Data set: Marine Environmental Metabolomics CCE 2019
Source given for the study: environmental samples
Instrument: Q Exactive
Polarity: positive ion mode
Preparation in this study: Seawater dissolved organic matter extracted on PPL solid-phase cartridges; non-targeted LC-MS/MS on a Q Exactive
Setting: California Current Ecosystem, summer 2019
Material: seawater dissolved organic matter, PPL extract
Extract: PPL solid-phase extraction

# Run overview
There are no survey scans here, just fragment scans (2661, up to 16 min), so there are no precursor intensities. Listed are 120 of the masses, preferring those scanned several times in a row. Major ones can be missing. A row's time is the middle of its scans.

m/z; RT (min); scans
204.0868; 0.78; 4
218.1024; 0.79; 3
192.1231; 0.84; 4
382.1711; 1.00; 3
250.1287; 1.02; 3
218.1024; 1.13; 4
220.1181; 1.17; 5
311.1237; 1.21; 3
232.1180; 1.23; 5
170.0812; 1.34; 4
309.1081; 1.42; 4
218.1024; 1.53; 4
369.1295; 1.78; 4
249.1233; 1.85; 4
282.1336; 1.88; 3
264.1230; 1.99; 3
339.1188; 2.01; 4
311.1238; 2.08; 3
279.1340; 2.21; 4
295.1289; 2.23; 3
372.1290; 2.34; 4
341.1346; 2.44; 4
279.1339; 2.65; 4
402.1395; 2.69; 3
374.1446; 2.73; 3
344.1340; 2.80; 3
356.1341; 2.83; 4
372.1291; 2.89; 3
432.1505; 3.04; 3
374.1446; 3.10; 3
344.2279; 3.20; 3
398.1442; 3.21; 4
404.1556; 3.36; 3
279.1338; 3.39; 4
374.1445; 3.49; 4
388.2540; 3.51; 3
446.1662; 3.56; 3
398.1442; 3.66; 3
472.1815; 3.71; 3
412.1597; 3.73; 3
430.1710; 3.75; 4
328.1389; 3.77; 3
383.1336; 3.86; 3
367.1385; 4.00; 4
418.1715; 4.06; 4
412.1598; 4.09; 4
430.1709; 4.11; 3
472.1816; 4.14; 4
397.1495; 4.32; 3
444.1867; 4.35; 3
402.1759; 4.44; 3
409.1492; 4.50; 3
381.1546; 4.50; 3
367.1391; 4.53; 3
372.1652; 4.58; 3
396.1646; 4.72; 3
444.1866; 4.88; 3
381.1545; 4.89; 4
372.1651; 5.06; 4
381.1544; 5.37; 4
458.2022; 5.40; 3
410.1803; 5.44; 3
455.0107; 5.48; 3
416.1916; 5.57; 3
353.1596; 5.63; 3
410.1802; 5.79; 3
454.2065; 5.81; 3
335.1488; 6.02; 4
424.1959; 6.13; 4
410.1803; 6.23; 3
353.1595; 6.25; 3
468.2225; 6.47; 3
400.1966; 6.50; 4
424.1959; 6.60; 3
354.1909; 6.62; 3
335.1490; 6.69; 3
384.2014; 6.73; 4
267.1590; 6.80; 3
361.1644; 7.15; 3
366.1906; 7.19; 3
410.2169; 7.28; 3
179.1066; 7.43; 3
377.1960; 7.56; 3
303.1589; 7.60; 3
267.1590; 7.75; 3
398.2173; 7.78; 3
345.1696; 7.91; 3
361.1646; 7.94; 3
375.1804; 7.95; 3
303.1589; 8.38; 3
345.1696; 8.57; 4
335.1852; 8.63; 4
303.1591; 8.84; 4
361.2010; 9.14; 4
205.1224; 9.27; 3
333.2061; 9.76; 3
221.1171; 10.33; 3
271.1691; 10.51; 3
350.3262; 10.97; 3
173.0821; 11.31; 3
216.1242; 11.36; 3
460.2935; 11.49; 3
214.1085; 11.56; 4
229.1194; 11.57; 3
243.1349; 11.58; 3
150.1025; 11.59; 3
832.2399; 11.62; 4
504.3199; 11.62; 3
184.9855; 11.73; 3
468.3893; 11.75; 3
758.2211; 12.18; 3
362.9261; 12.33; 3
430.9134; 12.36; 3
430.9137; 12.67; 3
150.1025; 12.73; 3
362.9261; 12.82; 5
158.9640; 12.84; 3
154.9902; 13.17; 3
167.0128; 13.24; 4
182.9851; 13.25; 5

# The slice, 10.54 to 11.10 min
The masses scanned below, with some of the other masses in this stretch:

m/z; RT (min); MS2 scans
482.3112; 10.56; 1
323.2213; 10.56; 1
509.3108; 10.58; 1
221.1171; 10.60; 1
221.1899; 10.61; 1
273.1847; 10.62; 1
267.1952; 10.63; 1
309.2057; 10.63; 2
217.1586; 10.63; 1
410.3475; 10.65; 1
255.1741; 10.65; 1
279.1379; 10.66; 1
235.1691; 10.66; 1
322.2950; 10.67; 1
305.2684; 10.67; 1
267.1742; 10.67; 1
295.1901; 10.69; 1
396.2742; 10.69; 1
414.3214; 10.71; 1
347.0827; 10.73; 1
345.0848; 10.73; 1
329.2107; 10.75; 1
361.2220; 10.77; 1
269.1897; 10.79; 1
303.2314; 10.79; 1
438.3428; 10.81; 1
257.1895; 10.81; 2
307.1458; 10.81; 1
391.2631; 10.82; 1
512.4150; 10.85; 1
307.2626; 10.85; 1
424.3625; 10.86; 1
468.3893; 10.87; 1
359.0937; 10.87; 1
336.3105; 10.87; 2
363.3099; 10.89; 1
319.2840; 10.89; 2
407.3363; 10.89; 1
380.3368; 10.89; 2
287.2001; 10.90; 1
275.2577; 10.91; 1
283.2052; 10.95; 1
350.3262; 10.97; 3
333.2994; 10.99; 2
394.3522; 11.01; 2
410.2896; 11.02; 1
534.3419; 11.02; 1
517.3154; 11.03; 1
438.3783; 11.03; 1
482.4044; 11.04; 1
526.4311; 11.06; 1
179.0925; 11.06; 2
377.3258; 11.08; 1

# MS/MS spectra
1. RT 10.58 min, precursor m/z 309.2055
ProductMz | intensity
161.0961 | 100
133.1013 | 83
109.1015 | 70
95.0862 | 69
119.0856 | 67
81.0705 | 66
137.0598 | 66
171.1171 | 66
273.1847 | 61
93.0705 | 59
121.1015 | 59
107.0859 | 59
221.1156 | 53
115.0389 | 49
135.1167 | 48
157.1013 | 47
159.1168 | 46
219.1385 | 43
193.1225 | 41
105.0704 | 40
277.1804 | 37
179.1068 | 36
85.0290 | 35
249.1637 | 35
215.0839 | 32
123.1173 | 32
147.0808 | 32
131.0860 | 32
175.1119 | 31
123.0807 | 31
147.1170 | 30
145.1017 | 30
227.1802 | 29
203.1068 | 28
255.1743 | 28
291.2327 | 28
Best ion formula, uncertain: C18H29O4+. Estimated probability 0.57.
Peak assignments: 81.0705 C6H9+; 85.0290 C4H5O2+; 93.0705 C7H9+; 95.0862 C7H11+; 105.0704 C8H9+; 107.0859 C8H11+; 109.1015 C8H13+; 115.0389 C5H7O3+; 119.0856 C9H11+; 123.0807 C8H11O+; 123.1173 C9H15+; 131.0860 C10H11+; 135.1167 C10H15+; 137.0598 C8H9O2+; 147.0808 C10H11O+; 147.1170 C11H15+; 175.1119 C12H15O+; 179.1068 C11H15O2+; 193.1225 C12H17O2+; 219.1385 C14H19O2+ (C4H10O2 lost); 227.1802 C17H23+; 255.1743 C18H23O+ (3 H2O lost); 273.1847 C18H25O2+ (2 H2O lost); 277.1804 C17H25O3+ (CH4O lost)
Candidates for C18H28O4 [M+H]+, with the chance of each: CC1(CCC(=O)O)C(=O)CCC2C1CCC1(C)C(O)CCC21 (0.18); something else (0.82)

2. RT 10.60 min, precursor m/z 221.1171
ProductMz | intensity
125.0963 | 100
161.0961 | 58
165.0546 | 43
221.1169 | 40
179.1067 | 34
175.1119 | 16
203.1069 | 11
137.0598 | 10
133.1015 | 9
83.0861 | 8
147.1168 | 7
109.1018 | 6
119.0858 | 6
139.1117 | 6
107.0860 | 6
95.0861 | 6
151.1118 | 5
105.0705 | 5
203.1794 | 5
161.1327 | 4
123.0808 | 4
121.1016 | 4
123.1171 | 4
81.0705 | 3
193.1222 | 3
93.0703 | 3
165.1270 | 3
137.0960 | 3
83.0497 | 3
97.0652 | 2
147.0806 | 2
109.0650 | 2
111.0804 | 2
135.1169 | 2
The ion is C13H17O3+. This scan alone may not settle the call. Estimated probability 0.98.
Peak assignments: 83.0861 C6H11+; 95.0861 C7H11+; 105.0705 C8H9+; 107.0860 C8H11+; 109.1018 C8H13+; 119.0858 C9H11+; 125.0963 C8H13O+ (C5H4O2 lost); 137.0598 C8H9O2+ (C5H8O lost); 139.1117 C9H15O+ (C4H2O2 lost); 147.1168 C11H15+ (C2H2O3 lost); 151.1118 C10H15O+ (C3H2O2 lost); 165.0546 C9H9O3+ (C4H8 lost); 175.1119 C12H15O+ (CH2O2 lost); 179.1067 C11H15O2+ (C2H2O lost); 203.1069 C13H15O2+ (H2O lost); 221.1169 C13H17O3+ precursor

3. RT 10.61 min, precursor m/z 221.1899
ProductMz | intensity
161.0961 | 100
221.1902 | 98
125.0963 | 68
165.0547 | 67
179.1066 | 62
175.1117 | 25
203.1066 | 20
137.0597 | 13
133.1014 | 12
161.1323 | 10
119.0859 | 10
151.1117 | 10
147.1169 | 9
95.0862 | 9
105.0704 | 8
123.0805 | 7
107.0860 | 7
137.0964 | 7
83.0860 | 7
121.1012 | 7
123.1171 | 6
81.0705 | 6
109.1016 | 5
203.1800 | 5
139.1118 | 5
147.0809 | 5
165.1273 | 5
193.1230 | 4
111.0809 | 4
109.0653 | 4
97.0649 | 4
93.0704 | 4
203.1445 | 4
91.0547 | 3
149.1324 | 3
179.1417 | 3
Likely formula C15H24O ([M+H]+, ion C15H25O+). Some main peaks are unassigned, so the spectrum may be mixed.

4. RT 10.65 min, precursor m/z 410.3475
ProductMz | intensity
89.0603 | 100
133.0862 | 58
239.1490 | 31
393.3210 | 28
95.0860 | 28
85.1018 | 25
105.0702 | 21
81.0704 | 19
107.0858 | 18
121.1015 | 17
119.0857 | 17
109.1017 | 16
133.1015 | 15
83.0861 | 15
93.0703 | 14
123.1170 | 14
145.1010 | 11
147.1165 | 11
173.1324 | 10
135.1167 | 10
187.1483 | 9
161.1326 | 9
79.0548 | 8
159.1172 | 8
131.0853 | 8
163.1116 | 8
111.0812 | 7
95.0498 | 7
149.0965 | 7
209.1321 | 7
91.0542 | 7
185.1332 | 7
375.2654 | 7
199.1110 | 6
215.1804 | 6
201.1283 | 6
Best ion formula, uncertain: C21H48NO6+. Estimated probability 0.57.
Peak assignments: 79.0548 C6H7+; 81.0704 C6H9+; 83.0861 C6H11+; 85.1018 C6H13+; 91.0542 C7H7+; 93.0703 C7H9+; 95.0498 C6H7O+; 95.0860 C7H11+; 105.0702 C8H9+; 107.0858 C8H11+; 109.1017 C8H13+; 111.0812 C7H11O+; 119.0857 C9H11+; 123.1170 C9H15+; 131.0853 C10H11+; 135.1167 C10H15+; 147.1165 C11H15+; 149.0965 C10H13O+; 161.1326 C12H17+; 163.1116 C11H15O+; 173.1324 C13H17+; 185.1332 C14H17+; 187.1483 C14H19+; 215.1804 C16H23+; 239.1490 C10H23O6+; 393.3210 C21H45O6+ (NH3 lost)
Candidates for C21H44O6 [M+NH4]+, with the chance of each: 2-[2-[2-[2-(2-undecoxyethoxy)ethoxy]ethoxy]ethoxy]ethanol, CCCCCCCCCCCOCCOCCOCCOCCOCCO (0.15); something else (0.85)

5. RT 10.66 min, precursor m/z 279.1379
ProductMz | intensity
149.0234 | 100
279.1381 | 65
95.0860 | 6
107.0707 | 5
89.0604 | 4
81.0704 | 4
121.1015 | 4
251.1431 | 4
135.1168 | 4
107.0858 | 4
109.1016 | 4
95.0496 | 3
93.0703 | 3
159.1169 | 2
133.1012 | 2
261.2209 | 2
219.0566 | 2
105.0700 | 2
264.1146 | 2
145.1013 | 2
Best ion formula, uncertain: C19H19O2+. This scan alone may not settle the call. Some main peaks are unassigned, so the spectrum may be mixed.

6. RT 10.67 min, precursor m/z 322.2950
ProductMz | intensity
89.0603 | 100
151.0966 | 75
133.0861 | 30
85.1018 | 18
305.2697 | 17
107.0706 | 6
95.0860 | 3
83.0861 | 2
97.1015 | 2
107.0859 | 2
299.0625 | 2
[M+NH4]+ of C17H36O4; a weak lead is 2-[2-(2-undecoxyethoxy)ethoxy]ethanol, CCCCCCCCCCCOCCOCCOCCO or something close to it. Estimated probability 0.69. Class: Organooxygen compounds.
Peak assignments: 85.1018 C6H13+; 107.0706 C4H11O3+; 151.0966 C6H15O4+; 305.2697 C17H37O4+ (NH3 lost)

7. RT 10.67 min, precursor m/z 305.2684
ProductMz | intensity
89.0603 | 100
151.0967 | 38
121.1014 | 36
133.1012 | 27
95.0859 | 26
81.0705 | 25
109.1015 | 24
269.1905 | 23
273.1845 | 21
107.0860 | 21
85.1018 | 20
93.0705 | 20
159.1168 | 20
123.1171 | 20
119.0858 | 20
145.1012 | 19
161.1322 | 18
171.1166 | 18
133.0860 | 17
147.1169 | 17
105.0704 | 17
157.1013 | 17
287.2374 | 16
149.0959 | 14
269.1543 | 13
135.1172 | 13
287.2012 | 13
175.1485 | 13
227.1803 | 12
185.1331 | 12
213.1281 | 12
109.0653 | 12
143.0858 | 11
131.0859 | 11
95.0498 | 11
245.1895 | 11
Elutes with scan 6, and the two masses fit one molecule, C17H36O4, as [M+NH4]+ there and [M+H]+ here. [M+H]+ of C17H36O4; a weak lead is 2-[2-(2-undecoxyethoxy)ethoxy]ethanol, CCCCCCCCCCCOCCOCCOCCO or something close to it. Estimated probability 0.55. Class: Organooxygen compounds.
Peak assignments: 81.0705 C6H9+; 85.1018 C6H13+; 93.0705 C7H9+; 95.0498 C6H7O+; 95.0859 C7H11+; 105.0704 C8H9+; 107.0860 C8H11+; 109.0653 C7H9O+; 109.1015 C8H13+; 119.0858 C9H11+; 123.1171 C9H15+; 135.1172 C10H15+; 147.1169 C11H15+; 151.0967 C6H15O4+; 161.1322 C12H17+

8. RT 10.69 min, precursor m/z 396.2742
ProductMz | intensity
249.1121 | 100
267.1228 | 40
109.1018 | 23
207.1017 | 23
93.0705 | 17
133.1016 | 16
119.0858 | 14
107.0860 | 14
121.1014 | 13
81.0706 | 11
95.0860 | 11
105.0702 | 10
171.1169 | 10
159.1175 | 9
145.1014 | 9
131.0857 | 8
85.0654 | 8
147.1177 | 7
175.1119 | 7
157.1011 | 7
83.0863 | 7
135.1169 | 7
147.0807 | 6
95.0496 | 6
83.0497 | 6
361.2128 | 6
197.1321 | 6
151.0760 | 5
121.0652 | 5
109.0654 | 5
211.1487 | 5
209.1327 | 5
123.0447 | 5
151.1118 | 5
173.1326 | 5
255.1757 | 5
Likely formula C22H34O5 ([M+NH4]+, ion C22H38NO5+). Estimated probability 0.89.
Peak assignments: 81.0706 C6H9+; 83.0497 C5H7O+; 83.0863 C6H11+; 85.0654 C5H9O+; 93.0705 C7H9+; 95.0496 C6H7O+; 95.0860 C7H11+; 105.0702 C8H9+; 107.0860 C8H11+; 109.0654 C7H9O+; 109.1018 C8H13+; 119.0858 C9H11+; 121.0652 C8H9O+; 123.0447 C7H7O2+; 131.0857 C10H11+; 135.1169 C10H15+; 147.0807 C10H11O+; 147.1177 C11H15+; 151.0760 C9H11O2+; 151.1118 C10H15O+; 171.1169 C13H15+; 173.1326 C13H17+; 175.1119 C12H15O+; 197.1321 C15H17+; 207.1017 C12H15O3+; 209.1327 C16H17+; 211.1487 C16H19+; 267.1228 C14H19O5+

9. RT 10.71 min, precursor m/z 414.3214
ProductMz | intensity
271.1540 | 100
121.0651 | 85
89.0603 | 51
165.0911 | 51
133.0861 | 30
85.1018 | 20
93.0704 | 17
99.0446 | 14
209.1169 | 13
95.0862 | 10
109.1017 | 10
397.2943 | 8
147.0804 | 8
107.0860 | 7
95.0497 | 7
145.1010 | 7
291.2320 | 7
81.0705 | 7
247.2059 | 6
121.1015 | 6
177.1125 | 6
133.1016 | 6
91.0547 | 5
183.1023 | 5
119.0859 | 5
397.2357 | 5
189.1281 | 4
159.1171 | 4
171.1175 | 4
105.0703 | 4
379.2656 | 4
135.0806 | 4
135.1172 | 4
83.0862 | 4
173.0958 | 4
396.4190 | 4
Likely formula C23H40O5 ([M+NH4]+, ion C23H44NO5+). Estimated probability 0.97.
Peak assignments: 81.0705 C6H9+; 85.1018 C6H13+; 91.0547 C7H7+; 93.0704 C7H9+; 95.0497 C6H7O+; 95.0862 C7H11+; 99.0446 C5H7O2+; 105.0703 C8H9+; 107.0860 C8H11+; 109.1017 C8H13+; 119.0859 C9H11+; 121.0651 C8H9O+; 147.0804 C10H11O+; 165.0911 C10H13O2+; 171.1175 C13H15+; 183.1023 C10H15O3+; 189.1281 C13H17O+; 209.1169 C12H17O3+; 271.1540 C14H23O5+

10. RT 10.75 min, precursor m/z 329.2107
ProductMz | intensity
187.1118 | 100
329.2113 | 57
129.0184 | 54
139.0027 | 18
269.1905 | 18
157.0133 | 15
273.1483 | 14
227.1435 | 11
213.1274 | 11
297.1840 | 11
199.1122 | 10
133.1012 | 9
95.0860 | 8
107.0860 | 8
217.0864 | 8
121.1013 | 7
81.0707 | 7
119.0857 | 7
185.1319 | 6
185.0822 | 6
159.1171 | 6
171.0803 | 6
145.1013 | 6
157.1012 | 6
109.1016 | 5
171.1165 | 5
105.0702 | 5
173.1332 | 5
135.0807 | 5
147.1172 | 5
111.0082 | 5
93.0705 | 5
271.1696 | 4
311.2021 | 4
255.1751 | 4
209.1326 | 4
[M+H]+ of C21H28O3; a weak lead is methyl 7-oxodehydroabietate, COC(=O)C1(C)CCCC2(C)c3ccc(C(C)C)cc3C(=O)CC12 or something close to it. Estimated probability 0.50.
Peak assignments: 81.0707 C6H9+; 93.0705 C7H9+; 95.0860 C7H11+; 105.0702 C8H9+; 107.0860 C8H11+; 109.1016 C8H13+; 111.0082 C5H3O3+; 119.0857 C9H11+; 135.0807 C9H11O+; 147.1172 C11H15+; 171.0803 C12H11O+; 171.1165 C13H15+; 173.1332 C13H17+; 187.1118 C13H15O+; 199.1122 C14H15O+; 213.1274 C15H17O+; 217.0864 C13H13O3+; 227.1435 C16H19O+; 255.1751 C18H23O+ (C3H6O2 lost); 269.1905 C19H25O+ (C2H4O2 lost); 271.1696 C18H23O2+ (C3H6O lost); 273.1483 C17H21O3+ (C4H8 lost); 311.2021 C21H27O2+ (H2O lost); 329.2113 C21H29O3+ precursor
Candidates for C21H28O3 [M+H]+, with the chance of each: methyl 7-oxodehydroabietate, COC(=O)C1(C)CCCC2(C)c3ccc(C(C)C)cc3C(=O)CC12 (0.27); something else (0.73)

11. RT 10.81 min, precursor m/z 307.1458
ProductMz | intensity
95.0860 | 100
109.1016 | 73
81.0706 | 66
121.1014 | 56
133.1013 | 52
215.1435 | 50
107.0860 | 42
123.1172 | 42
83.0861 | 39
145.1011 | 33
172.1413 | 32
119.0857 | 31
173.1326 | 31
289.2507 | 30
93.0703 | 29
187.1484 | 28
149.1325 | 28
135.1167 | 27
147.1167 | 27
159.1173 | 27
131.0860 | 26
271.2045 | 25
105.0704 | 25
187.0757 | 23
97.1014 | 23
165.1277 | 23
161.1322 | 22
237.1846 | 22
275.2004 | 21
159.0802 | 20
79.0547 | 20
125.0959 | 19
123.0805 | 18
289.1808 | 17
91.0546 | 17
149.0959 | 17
Low-mass fragments fit 173.1326 C13H17+, 165.1277 C11H17O+, 149.1325 C11H17+, 135.1167 C10H15+, 131.0860 C10H11+, 125.0959 C8H13O+, 123.1172 C9H15+, 123.0805 C8H11O+, 119.0857 C9H11+, 109.1016 C8H13+, 107.0860 C8H11+, 105.0704 C8H9+, 97.1014 C7H13+, 95.0860 C7H11+, 93.0703 C7H9+, 91.0546 C7H7+, 83.0861 C6H11+, 79.0547 C6H7+. Commonly read as 91.0546 (benzyl or tropylium), though other structures fit. Formula: undetermined. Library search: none.

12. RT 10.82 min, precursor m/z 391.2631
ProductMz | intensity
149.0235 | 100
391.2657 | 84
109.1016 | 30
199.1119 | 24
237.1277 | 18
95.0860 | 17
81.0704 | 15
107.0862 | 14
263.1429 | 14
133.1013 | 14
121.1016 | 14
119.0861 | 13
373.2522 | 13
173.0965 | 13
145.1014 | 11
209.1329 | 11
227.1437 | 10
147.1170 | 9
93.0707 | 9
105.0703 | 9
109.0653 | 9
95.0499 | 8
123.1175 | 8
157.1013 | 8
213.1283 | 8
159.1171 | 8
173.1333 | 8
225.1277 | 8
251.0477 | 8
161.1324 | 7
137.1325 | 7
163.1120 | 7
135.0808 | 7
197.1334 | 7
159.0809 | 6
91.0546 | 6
Best ion formula, uncertain: C27H35O2+. Estimated probability 0.79.
Peak assignments: 81.0704 C6H9+; 91.0546 C7H7+; 93.0707 C7H9+; 95.0499 C6H7O+; 95.0860 C7H11+; 105.0703 C8H9+; 107.0862 C8H11+; 109.0653 C7H9O+; 109.1016 C8H13+; 119.0861 C9H11+; 123.1175 C9H15+; 135.0808 C9H11O+; 137.1325 C10H17+; 147.1170 C11H15+; 159.0809 C11H11O+; 161.1324 C12H17+; 163.1120 C11H15O+; 173.1333 C13H17+; 197.1334 C15H17+; 199.1119 C14H15O+; 209.1329 C16H17+; 213.1283 C15H17O+; 225.1277 C16H17O+; 227.1437 C16H19O+; 237.1277 C17H17O+; 263.1429 C19H19O+; 391.2657 C27H35O2+ precursor

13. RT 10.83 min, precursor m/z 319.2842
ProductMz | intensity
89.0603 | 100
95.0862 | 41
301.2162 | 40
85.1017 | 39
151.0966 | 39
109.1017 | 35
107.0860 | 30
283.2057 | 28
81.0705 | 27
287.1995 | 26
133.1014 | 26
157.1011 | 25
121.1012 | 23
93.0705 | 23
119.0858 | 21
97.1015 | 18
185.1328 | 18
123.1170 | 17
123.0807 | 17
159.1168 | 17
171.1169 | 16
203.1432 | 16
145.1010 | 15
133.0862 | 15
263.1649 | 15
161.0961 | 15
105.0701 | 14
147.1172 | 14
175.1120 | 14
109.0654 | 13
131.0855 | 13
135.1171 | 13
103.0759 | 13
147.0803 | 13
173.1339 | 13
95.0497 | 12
Best ion formula, uncertain: C18H39O4+. Estimated probability 0.54.
Peak assignments: 81.0705 C6H9+; 85.1017 C6H13+; 93.0705 C7H9+; 95.0497 C6H7O+; 95.0862 C7H11+; 97.1015 C7H13+; 103.0759 C5H11O2+; 105.0701 C8H9+; 107.0860 C8H11+; 109.0654 C7H9O+; 109.1017 C8H13+; 119.0858 C9H11+; 123.0807 C8H11O+; 123.1170 C9H15+; 135.1171 C10H15+; 147.1172 C11H15+; 151.0966 C6H15O4+

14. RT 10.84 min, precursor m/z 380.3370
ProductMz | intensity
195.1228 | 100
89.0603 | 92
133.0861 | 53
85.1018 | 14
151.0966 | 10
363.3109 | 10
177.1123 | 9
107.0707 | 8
[M+NH4]+ of C20H42O5; a weak lead is 3,6,9,12-Tetraoxatetracosan-1-ol, CCCCCCCCCCCCOCCOCCOCCOCCO or something close to it. Estimated probability 0.69.
Peak assignments: 85.1018 C6H13+; 107.0707 C4H11O3+; 151.0966 C6H15O4+; 195.1228 C8H19O5+; 363.3109 C20H43O5+ (NH3 lost)

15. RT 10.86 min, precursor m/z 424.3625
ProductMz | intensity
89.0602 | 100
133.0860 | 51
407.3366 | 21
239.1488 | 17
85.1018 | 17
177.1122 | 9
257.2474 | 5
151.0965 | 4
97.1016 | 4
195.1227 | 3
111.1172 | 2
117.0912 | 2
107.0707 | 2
Likely Laureth-5, CCCCCCCCCCCCOCCOCCOCCOCCOCCO or a close isomer (C22H46O6, [M+NH4]+). Estimated probability 0.82.
Peak assignments: 85.1018 C6H13+; 239.1488 C10H23O6+; 407.3366 C22H47O6+ (NH3 lost)

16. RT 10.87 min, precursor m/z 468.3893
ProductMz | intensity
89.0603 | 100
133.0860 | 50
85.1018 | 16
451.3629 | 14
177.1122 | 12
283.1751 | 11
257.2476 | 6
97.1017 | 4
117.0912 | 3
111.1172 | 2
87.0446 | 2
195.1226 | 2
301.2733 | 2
Likely formula C24H50O7 ([M+NH4]+, ion C24H54NO7+). Estimated probability 0.82. Class: Organooxygen compounds.
Peak assignments: 85.1018 C6H13+; 257.2476 C16H33O2+; 283.1751 C12H27O7+; 451.3629 C24H51O7+ (NH3 lost)
Candidates for C24H50O7 [M+NH4]+, with the chance of each: Hexaethylene glycol monododecyl ether, CCCCCCCCCCCCOCCOCCOCCOCCOCCOCCO (0.38); CCCCCCCCCCC(C)OCCOCCOCCOCCOCCOCCO (in silico) (0.05); something else (0.57)

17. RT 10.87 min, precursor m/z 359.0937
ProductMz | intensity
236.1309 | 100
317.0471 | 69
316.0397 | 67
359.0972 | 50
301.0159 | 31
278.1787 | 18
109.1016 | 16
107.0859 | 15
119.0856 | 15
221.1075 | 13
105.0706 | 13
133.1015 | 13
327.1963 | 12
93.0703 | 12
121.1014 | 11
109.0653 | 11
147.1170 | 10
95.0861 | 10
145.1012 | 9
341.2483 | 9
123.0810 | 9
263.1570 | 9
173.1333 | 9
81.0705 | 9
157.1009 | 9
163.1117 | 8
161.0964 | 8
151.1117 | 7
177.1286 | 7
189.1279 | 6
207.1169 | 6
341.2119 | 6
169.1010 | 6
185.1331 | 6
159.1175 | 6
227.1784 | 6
Mass differences fit C3H6 to 317.0471. Low-mass fragments fit 173.1333 C13H17+, 163.1117 C11H15O+, 151.1117 C10H15O+, 147.1170 C11H15+, 123.0810 C8H11O+, 119.0856 C9H11+, 109.1016 C8H13+, 109.0653 C7H9O+, 107.0859 C8H11+, 95.0861 C7H11+, 93.0703 C7H9+, 81.0705 C6H9+. Formula: undetermined. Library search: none.

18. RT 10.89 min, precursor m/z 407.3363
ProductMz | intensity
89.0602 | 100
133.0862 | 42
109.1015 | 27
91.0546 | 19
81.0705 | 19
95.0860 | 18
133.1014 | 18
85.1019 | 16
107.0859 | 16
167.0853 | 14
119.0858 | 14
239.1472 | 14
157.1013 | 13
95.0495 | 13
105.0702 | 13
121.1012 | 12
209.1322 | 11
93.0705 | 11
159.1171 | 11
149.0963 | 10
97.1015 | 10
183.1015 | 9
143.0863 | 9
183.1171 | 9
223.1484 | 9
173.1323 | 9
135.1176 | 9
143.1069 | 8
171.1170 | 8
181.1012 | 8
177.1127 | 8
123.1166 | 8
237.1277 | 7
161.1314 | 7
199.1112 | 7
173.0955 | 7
Appears at about the same time as scan 15, and the two masses fit one molecule, C22H46O6, as [M+NH4]+ there and [M+H]+ here. [M+H]+ of C22H46O6; a weak lead is Laureth-5, CCCCCCCCCCCCOCCOCCOCCOCCOCCO or something close to it. Estimated probability 0.68.
Peak assignments: 81.0705 C6H9+; 85.1019 C6H13+; 91.0546 C7H7+; 93.0705 C7H9+; 95.0495 C6H7O+; 95.0860 C7H11+; 97.1015 C7H13+; 105.0702 C8H9+; 107.0859 C8H11+; 109.1015 C8H13+; 119.0858 C9H11+; 123.1166 C9H15+; 135.1176 C10H15+; 143.0863 C11H11+; 143.1069 C8H15O2+; 149.0963 C10H13O+; 171.1170 C13H15+; 173.1323 C13H17+; 183.1015 C10H15O3+
Candidates for C22H46O6 [M+H]+, with the chance of each: Laureth-5, CCCCCCCCCCCCOCCOCCOCCOCCOCCO (0.18); something else (0.82)

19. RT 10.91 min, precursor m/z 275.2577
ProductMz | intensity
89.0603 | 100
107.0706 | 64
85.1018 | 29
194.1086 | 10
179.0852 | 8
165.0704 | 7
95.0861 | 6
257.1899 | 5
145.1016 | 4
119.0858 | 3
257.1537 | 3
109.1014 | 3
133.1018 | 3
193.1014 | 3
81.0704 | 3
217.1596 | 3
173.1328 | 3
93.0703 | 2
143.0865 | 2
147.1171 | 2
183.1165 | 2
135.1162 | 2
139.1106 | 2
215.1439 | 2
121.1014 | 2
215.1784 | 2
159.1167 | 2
[M+H]+ of C16H34O3; a weak lead is 2-(2-dodecoxyethoxy)ethanol, CCCCCCCCCCCCOCCOCCO or something close to it. Estimated probability 0.57. Class: Organooxygen compounds.
Peak assignments: 85.1018 C6H13+; 95.0861 C7H11+; 107.0706 C4H11O3+

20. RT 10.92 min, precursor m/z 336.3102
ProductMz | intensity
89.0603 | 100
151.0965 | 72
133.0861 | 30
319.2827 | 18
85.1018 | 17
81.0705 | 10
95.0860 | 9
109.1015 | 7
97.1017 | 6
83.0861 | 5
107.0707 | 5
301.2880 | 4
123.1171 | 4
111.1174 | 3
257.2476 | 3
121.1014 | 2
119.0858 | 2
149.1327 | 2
Likely Triethylene Glycol Monododecyl Ether, CCCCCCCCCCCCOCCOCCOCCO or a close isomer (C18H38O4, [M+NH4]+). Estimated probability 0.71.
Peak assignments: 81.0705 C6H9+; 83.0861 C6H11+; 85.1018 C6H13+; 95.0860 C7H11+; 97.1017 C7H13+; 107.0707 C4H11O3+; 109.1015 C8H13+; 151.0965 C6H15O4+

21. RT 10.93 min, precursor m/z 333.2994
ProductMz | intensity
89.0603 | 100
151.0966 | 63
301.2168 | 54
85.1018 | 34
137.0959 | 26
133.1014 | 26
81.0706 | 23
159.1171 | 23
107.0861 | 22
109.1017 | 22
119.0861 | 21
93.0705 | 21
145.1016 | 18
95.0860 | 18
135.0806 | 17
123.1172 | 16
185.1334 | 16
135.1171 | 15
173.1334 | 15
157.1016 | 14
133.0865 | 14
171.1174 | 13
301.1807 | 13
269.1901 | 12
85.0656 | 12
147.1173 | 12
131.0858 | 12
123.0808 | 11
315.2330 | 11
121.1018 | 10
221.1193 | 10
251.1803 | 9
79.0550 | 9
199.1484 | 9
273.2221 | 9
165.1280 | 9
[M+H]+ of C19H40O4; a weak lead is 2-[2-(2-tridecoxyethoxy)ethoxy]ethanol, CCCCCCCCCCCCCOCCOCCOCCO or something close to it. Estimated probability 0.51.
Peak assignments: 79.0550 C6H7+; 81.0706 C6H9+; 85.0656 C5H9O+; 85.1018 C6H13+; 93.0705 C7H9+; 95.0860 C7H11+; 107.0861 C8H11+; 109.1017 C8H13+; 119.0861 C9H11+; 123.0808 C8H11O+; 123.1172 C9H15+; 135.1171 C10H15+; 137.0959 C9H13O+; 147.1173 C11H15+; 151.0966 C6H15O4+; 165.1280 C11H17O+
Candidates for C19H40O4 [M+H]+, with the chance of each: 2-[2-(2-tridecoxyethoxy)ethoxy]ethanol, CCCCCCCCCCCCCOCCOCCOCCO (0.27); something else (0.73)

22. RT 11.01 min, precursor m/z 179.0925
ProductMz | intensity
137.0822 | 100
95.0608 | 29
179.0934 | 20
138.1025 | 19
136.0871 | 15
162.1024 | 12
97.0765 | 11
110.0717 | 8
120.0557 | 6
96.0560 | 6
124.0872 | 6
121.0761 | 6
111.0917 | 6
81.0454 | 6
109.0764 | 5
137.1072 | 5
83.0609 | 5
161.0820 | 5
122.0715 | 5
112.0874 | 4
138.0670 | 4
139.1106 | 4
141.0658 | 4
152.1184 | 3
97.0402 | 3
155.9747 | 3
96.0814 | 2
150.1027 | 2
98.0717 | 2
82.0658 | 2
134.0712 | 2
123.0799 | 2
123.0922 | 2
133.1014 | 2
Likely formula C8H10N4O ([M+H]+, ion C8H11N4O+). Estimated probability 0.81.
Peak assignments: 81.0454 C4H5N2+ (C4H6N2O lost); 83.0609 C4H7N2+ (C4H4N2O lost); 95.0608 C5H7N2+ (C3H4N2O lost); 96.0560 C4H6N3+ (C4H5NO lost); 97.0765 C5H9N2+ (C3H2N2O lost); 109.0764 C6H9N2+ (C2H2N2O lost); 110.0717 C5H8N3+ (C3H3NO lost); 111.0917 C6H11N2+ (C2N2O lost); 112.0874 C5H10N3+ (C3HNO lost); 120.0557 C6H6N3+ (C2H5NO lost); 121.0761 C7H9N2+ (CH2N2O lost); 122.0715 C6H8N3+ (C2H3NO lost); 124.0872 C6H10N3+ (C2HNO lost); 136.0871 C7H10N3+ (HNCO lost); 137.0822 C6H9N4+ (C2H2O lost); 161.0820 C8H9N4+ (H2O lost); 179.0934 C8H11N4O+ precursor

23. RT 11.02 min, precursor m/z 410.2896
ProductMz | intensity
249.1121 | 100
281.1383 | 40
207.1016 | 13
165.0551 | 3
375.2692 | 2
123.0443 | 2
Best ion formula, uncertain: C23H40NO5+. This scan alone may not settle the call. Some main peaks are unassigned, so the spectrum may be mixed.

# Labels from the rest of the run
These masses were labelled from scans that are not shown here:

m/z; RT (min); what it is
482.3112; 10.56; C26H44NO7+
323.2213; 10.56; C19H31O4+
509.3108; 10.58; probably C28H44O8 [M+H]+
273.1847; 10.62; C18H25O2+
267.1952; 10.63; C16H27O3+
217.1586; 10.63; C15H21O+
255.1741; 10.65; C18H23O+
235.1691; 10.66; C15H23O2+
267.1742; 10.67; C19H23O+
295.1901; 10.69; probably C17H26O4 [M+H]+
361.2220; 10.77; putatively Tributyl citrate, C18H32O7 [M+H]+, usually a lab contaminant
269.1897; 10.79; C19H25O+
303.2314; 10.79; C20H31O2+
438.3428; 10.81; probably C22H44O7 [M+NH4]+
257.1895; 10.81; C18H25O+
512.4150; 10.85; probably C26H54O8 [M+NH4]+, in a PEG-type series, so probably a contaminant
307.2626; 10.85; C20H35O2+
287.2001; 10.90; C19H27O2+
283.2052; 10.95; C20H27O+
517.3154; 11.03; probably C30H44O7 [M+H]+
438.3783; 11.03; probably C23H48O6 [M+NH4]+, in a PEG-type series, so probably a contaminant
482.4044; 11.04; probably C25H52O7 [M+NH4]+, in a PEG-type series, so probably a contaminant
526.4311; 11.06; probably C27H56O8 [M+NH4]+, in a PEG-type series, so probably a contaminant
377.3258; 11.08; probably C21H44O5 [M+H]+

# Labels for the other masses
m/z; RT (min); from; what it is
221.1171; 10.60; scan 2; probably C13H17O3+
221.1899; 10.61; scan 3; probably C15H24O [M+H]+ (the spectrum may be mixed)
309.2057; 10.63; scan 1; tentatively C18H29O4+
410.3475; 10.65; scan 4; tentatively C21H48NO6+
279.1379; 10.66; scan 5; tentatively C19H19O2+ (the spectrum may be mixed)
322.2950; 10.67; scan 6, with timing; probably [M+NH4]+ of the molecule that gives 305.2684 (tentatively 2-[2-(2-undecoxyethoxy)ethoxy]ethanol or an isomer), usually a lab contaminant
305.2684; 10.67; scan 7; tentatively 2-[2-(2-undecoxyethoxy)ethoxy]ethanol or an isomer, C17H36O4 [M+H]+, usually a lab contaminant
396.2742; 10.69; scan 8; probably C22H34O5 [M+NH4]+
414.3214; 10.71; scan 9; probably C23H40O5 [M+NH4]+
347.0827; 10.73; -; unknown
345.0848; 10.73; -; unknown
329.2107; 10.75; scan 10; tentatively methyl 7-oxodehydroabietate or an isomer, C21H28O3 [M+H]+
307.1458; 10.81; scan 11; unknown
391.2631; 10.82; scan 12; tentatively C27H35O2+
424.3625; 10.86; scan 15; likely Laureth-5 or an isomer, C22H46O6 [M+NH4]+, usually a lab contaminant
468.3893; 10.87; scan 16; probably C24H50O7 [M+NH4]+, in a PEG-type series, so probably a contaminant
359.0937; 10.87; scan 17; unknown
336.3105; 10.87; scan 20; likely Triethylene Glycol Monododecyl Ether or an isomer, C18H38O4 [M+NH4]+, usually a lab contaminant
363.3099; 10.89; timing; probably [M+H]+ of the molecule that gives 380.3368 (tentatively 3,6,9,12-Tetraoxatetracosan-1-ol or an isomer), usually a lab contaminant
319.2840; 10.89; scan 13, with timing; probably [M+H]+ of the molecule that gives 336.3105 (likely Triethylene Glycol Monododecyl Ether or an isomer), usually a lab contaminant
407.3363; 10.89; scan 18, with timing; probably [M+H]+ of the molecule that gives 424.3625 (likely Laureth-5 or an isomer), usually a lab contaminant
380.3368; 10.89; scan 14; tentatively 3,6,9,12-Tetraoxatetracosan-1-ol or an isomer, C20H42O5 [M+NH4]+, usually a lab contaminant
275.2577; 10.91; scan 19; tentatively 2-(2-dodecoxyethoxy)ethanol or an isomer, C16H34O3 [M+H]+, usually a lab contaminant
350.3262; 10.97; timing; probably [M+NH4]+ of the molecule that gives 333.2994 (tentatively 2-[2-(2-tridecoxyethoxy)ethoxy]ethanol or an isomer), usually a lab contaminant
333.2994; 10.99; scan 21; tentatively 2-[2-(2-tridecoxyethoxy)ethoxy]ethanol or an isomer, C19H40O4 [M+H]+, usually a lab contaminant
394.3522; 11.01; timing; probably [M+NH4]+ of the molecule that gives 377.3258 (C21H44O5)
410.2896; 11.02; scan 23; tentatively C23H40NO5+ (the spectrum may be mixed)
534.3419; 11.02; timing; probably [M+NH4]+ of the molecule that gives 517.3154 (C30H44O7)
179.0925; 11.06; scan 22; probably C8H10N4O [M+H]+

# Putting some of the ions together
- At 10.67 min, 2 masses probably come from one molecule, tentatively 2-[2-(2-undecoxyethoxy)ethoxy]ethanol or an isomer (C17H36O4), usually a lab contaminant: 305.2684 [M+H]+ and 322.2950 [M+NH4]+.
- At 10.86 min, 2 masses probably come from one molecule, likely Laureth-5 or an isomer (C22H46O6), usually a lab contaminant: 424.3625 [M+NH4]+ and 407.3363 [M+H]+.
- At 10.87 min, 2 masses probably come from one molecule, likely Triethylene Glycol Monododecyl Ether or an isomer (C18H38O4), usually a lab contaminant: 336.3105 [M+NH4]+ and 319.2840 [M+H]+.
- At 10.89 min, 2 masses probably come from one molecule, tentatively 3,6,9,12-Tetraoxatetracosan-1-ol or an isomer (C20H42O5), usually a lab contaminant: 380.3368 [M+NH4]+ and 363.3099 [M+H]+.
- At 10.99 min, 2 masses probably come from one molecule, tentatively 2-[2-(2-tridecoxyethoxy)ethoxy]ethanol or an isomer (C19H40O4), usually a lab contaminant: 333.2994 [M+H]+ and 350.3262 [M+NH4]+.
- At 11.03 min, 2 masses probably come from one molecule, C30H44O7: 517.3154 [M+H]+ and 534.3419 [M+NH4]+.
- At 11.08 min, 2 masses probably come from one molecule, C21H44O5: 377.3258 [M+H]+ and 394.3522 [M+NH4]+.